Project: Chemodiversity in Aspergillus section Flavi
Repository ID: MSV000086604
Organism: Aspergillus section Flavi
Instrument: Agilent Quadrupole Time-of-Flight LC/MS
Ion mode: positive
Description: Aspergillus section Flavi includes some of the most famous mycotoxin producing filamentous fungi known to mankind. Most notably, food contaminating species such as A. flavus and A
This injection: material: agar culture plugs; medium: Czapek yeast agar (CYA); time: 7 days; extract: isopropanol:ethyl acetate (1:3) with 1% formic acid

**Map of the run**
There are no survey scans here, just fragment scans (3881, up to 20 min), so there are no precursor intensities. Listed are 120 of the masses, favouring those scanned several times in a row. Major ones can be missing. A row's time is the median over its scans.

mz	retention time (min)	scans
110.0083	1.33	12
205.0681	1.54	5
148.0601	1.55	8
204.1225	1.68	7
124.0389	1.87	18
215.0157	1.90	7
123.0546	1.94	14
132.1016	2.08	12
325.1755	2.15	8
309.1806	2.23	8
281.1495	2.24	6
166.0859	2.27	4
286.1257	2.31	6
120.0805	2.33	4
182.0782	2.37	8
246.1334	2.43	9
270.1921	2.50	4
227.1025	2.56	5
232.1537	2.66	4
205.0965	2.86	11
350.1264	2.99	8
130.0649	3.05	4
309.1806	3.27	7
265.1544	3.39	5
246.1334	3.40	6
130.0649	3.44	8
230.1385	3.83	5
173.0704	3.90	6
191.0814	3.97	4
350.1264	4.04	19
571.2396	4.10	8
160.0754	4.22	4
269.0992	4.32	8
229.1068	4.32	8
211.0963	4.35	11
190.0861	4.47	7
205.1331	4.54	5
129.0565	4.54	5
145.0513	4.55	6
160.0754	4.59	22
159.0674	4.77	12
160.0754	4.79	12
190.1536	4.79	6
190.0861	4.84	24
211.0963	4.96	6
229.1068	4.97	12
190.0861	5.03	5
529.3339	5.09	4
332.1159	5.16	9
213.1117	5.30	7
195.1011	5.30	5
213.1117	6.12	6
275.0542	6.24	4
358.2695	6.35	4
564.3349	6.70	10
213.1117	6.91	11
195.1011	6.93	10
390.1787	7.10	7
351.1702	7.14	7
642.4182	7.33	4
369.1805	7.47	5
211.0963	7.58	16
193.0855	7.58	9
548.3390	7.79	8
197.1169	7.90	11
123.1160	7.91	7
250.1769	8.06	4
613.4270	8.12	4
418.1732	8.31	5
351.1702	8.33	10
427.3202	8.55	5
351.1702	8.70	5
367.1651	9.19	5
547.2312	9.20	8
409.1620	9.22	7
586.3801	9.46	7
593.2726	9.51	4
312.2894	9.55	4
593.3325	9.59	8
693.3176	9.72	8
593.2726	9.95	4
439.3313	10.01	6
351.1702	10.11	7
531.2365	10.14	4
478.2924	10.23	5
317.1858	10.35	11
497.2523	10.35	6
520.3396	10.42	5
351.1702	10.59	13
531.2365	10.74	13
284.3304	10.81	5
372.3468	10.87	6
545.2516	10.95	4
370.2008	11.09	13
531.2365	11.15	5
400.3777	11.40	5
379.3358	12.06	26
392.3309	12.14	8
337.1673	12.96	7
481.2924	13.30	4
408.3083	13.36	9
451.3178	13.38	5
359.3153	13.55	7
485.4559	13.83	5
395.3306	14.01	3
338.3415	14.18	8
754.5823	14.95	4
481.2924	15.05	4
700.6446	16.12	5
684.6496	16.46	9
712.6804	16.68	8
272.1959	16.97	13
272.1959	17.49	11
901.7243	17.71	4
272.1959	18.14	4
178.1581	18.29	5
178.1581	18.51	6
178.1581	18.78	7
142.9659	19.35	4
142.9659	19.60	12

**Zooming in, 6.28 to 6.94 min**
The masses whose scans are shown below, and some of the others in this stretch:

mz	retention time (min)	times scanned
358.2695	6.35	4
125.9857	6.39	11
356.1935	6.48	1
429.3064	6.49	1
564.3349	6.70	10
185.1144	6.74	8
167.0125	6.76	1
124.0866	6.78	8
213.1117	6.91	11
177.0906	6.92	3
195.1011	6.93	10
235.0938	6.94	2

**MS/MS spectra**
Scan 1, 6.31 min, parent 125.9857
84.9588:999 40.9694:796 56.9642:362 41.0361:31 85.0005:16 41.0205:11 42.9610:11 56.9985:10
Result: Reads as inorganic or metal-containing ion. Estimated probability 0.80.

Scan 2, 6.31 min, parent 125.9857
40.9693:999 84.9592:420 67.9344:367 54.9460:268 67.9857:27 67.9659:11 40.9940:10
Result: Reads as inorganic or metal-containing ion. Estimated probability 0.80.

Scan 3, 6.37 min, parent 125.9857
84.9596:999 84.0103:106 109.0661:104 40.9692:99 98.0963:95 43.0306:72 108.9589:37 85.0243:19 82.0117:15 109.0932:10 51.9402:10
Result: Reads as inorganic or metal-containing ion. Estimated probability 0.80.

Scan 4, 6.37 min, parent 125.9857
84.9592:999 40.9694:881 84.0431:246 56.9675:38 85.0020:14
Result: Reads as inorganic or metal-containing ion. Estimated probability 0.80.

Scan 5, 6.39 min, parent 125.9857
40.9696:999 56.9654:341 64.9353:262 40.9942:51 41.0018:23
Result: Reads as inorganic or metal-containing ion. This scan alone may not settle the call. Estimated probability 0.78.

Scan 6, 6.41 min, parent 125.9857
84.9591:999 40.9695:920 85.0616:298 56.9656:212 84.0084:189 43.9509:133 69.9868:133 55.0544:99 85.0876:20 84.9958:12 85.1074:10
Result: Reads as inorganic or metal-containing ion. Estimated probability 0.80.

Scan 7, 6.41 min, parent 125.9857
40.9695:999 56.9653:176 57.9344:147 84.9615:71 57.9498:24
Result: Reads as inorganic or metal-containing ion. Estimated probability 0.80.

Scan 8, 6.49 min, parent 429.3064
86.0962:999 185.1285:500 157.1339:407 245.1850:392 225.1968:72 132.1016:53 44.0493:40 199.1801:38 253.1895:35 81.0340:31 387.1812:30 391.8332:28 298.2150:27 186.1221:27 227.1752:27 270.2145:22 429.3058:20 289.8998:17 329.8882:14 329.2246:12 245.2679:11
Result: C21H41N4O5+; most likely C21H40N4O5 as [M+H]+. No structure assigned. Estimated probability 0.98. Likely class: Polypeptides.
Possible structures for C21H40N4O5 [M+H]+ (probability): CC(C)CC(NC(=O)C(CC(C)C)NC(=O)C(CC(C)C)NC(=O)C(C)N)C(=O)O (in silico), p=0.09; CCC(C)C(NC(=O)C(CC(C)C)NC(=O)C(CC(C)C)NC(=O)C(C)N)C(=O)O (in silico), p=0.03; not listed, p=0.88
Annotated peaks: 44.0493: C2H6N+; 86.0962: C5H12N+; 132.1016: C6H14NO2+; 157.1339: C8H17N2O+; 185.1285: C9H17N2O2+; 225.1968: C13H25N2O+; 245.1850: C12H25N2O3+ loss of C9H16N2O2; 429.3058: precursor

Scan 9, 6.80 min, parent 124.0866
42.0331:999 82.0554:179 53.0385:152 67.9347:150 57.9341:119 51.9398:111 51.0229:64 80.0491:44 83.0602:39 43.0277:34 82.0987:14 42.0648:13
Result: C6H10N3+; most likely C6H9N3 as [M+H]+. No structure assigned. Estimated probability 0.93.
Annotated peaks: 42.0331: C2H4N+ loss of C4H6N2; 51.0229: C4H3+ loss of C2H7N3; 53.0385: C4H5+ loss of C2H5N3; 80.0491: C5H6N+ loss of CH4N2

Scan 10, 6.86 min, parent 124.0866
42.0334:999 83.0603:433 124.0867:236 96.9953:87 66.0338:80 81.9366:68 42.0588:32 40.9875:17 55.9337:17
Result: Ion formula C6H10N3+; adduct and structure open. Estimated probability 0.98.
Annotated peaks: 42.0334: C2H4N+ loss of C4H6N2; 66.0338: C4H4N+ loss of C2H6N2; 83.0603: C4H7N2+ loss of C2H3N; 124.0867: precursor

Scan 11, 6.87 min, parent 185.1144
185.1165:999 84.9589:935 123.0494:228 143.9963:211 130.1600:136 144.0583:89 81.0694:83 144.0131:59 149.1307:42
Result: Reads as inorganic or metal-containing ion. This scan alone may not settle the call. Estimated probability 0.78.

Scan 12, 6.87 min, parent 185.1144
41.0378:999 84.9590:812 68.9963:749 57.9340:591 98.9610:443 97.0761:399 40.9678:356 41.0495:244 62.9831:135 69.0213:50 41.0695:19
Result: Reads as inorganic or metal-containing ion. This scan alone may not settle the call. Estimated probability 0.78.

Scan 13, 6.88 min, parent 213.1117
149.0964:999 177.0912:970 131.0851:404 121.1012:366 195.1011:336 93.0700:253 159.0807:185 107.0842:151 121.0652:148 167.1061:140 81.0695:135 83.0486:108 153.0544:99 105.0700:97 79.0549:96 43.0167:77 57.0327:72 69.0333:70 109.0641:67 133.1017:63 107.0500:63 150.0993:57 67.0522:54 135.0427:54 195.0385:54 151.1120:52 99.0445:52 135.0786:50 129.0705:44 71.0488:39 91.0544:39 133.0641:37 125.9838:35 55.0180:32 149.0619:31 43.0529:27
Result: C11H17O4+; most likely C11H16O4 as [M+H]+. No structure assigned. Estimated probability 0.79.
Annotated peaks: 43.0167: C2H3O+ loss of C9H14O3; 57.0327: C3H5O+ loss of C8H12O3; 69.0333: C4H5O+ loss of C7H12O3; 79.0549: C6H7+ loss of C5H10O4; 81.0695: C6H9+ loss of C5H8O4; 83.0486: C5H7O+ loss of C6H10O3; 93.0700: C7H9+ loss of C4H8O4; 99.0445: C5H7O2+ loss of C6H10O2; 105.0700: C8H9+ loss of C3H8O4; 107.0500: C7H7O+ loss of C4H10O3; 107.0842: C8H11+ loss of C3H6O4; 109.0641: C7H9O+ loss of C4H8O3; 121.0652: C8H9O+ loss of C3H8O3; 121.1012: C9H13+ loss of C2H4O4; 129.0705: C10H9+; 131.0851: C10H11+; 133.1017: C10H13+ loss of CH4O4; 135.0427: C8H7O2+; 149.0964: C10H13O+ loss of CH2O2 + H2O; 151.1120: C10H15O+ loss of CH2O3; 153.0544: C8H9O3+ loss of C3H8O; 159.0807: C11H11O+ loss of 3 H2O; 167.1061: C10H15O2+ loss of CH2O2; 177.0912: C11H13O2+ loss of 2 H2O; 195.1011: C11H15O3+ loss of H2O

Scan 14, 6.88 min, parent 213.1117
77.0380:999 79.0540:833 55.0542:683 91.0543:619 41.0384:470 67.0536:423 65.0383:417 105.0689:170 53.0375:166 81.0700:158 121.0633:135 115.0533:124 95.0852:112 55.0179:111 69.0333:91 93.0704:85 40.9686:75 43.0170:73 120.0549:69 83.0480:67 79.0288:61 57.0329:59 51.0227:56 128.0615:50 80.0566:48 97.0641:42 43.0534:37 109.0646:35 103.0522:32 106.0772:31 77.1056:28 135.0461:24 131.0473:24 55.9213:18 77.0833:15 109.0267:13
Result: C11H17O4+; most likely C11H16O4 as [M+H]+. No structure assigned. Estimated probability 0.98.
Annotated peaks: 41.0384: C3H5+ loss of C8H12O4; 43.0170: C2H3O+ loss of C9H14O3; 51.0227: C4H3+ loss of C7H14O4; 53.0375: C4H5+ loss of C7H12O4; 55.0179: C3H3O+ loss of C8H14O3; 55.0542: C4H7+ loss of C7H10O4; 57.0329: C3H5O+ loss of C8H12O3; 65.0383: C5H5+ loss of C6H12O4; 67.0536: C5H7+ loss of C6H10O4; 69.0333: C4H5O+ loss of C7H12O3; 77.0380: C6H5+ loss of C5H12O4; 79.0540: C6H7+ loss of C5H10O4; 81.0700: C6H9+ loss of C5H8O4; 83.0480: C5H7O+ loss of C6H10O3; 91.0543: C7H7+ loss of C4H10O4; 93.0704: C7H9+ loss of C4H8O4; 95.0852: C7H11+ loss of C4H6O4; 97.0641: C6H9O+ loss of C5H8O3; 105.0689: C8H9+ loss of C3H8O4; 115.0533: C9H7+

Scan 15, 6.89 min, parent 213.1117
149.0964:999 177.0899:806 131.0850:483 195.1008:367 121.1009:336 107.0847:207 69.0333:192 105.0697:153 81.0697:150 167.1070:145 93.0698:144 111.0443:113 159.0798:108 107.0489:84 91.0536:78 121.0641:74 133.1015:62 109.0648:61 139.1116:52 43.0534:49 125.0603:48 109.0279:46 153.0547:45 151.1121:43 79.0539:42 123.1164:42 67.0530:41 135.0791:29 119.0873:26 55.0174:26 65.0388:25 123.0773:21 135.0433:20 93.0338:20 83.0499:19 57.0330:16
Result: C11H17O4+; most likely C11H16O4 as [M+H]+. No structure assigned. Estimated probability 0.78.
Annotated peaks: 43.0534: C3H7+ loss of C8H10O4; 67.0530: C5H7+ loss of C6H10O4; 69.0333: C4H5O+ loss of C7H12O3; 79.0539: C6H7+ loss of C5H10O4; 81.0697: C6H9+ loss of C5H8O4; 91.0536: C7H7+ loss of C4H10O4; 93.0698: C7H9+ loss of C4H8O4; 105.0697: C8H9+ loss of C3H8O4; 107.0489: C7H7O+ loss of C4H10O3; 107.0847: C8H11+ loss of C3H6O4; 109.0279: C6H5O2+ loss of C5H12O2; 109.0648: C7H9O+ loss of C4H8O3; 111.0443: C6H7O2+ loss of C5H10O2; 121.0641: C8H9O+ loss of C3H8O3; 121.1009: C9H13+ loss of C2H4O4; 123.1164: C9H15+ loss of C2H2O4; 125.0603: C7H9O2+ loss of C4H8O2; 131.0850: C10H11+; 133.1015: C10H13+ loss of CH4O4; 139.1116: C9H15O+ loss of C2H2O3; 149.0964: C10H13O+ loss of CH2O2 + H2O; 151.1121: C10H15O+ loss of CH2O3; 153.0547: C8H9O3+ loss of C3H8O; 159.0798: C11H11O+ loss of 3 H2O; 167.1070: C10H15O2+ loss of CH2O2; 177.0899: C11H13O2+ loss of 2 H2O; 195.1008: C11H15O3+ loss of H2O

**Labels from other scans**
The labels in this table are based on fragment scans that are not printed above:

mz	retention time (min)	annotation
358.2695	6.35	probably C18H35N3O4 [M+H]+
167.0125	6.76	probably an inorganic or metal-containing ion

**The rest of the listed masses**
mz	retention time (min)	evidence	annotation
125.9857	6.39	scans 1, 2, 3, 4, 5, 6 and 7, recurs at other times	probably an inorganic or metal-containing ion (perhaps background, or a peak's tail)
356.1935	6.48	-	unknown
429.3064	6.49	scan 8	probably C21H40N4O5 [M+H]+
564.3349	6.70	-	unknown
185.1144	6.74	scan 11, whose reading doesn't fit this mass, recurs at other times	unknown (perhaps background, or a peak's tail)
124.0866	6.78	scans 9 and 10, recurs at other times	probably C6H9N3 [M+H]+ (perhaps background, or a peak's tail)
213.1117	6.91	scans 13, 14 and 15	probably C11H16O4 [M+H]+
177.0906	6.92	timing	probably [M+H-2H2O]+ of the molecule that gives 213.1117 (C11H16O4)
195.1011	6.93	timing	probably [M+H-H2O]+ of the molecule that gives 213.1117 (C11H16O4)
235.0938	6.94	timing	probably [M+Na]+ of the molecule that gives 213.1117 (C11H16O4)

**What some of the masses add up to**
- At 6.91 min, 4 masses probably come from one molecule, C11H16O4: 213.1117 [M+H]+, 235.0938 [M+Na]+, 195.1011 [M+H-H2O]+ and 177.0906 [M+H-2H2O]+.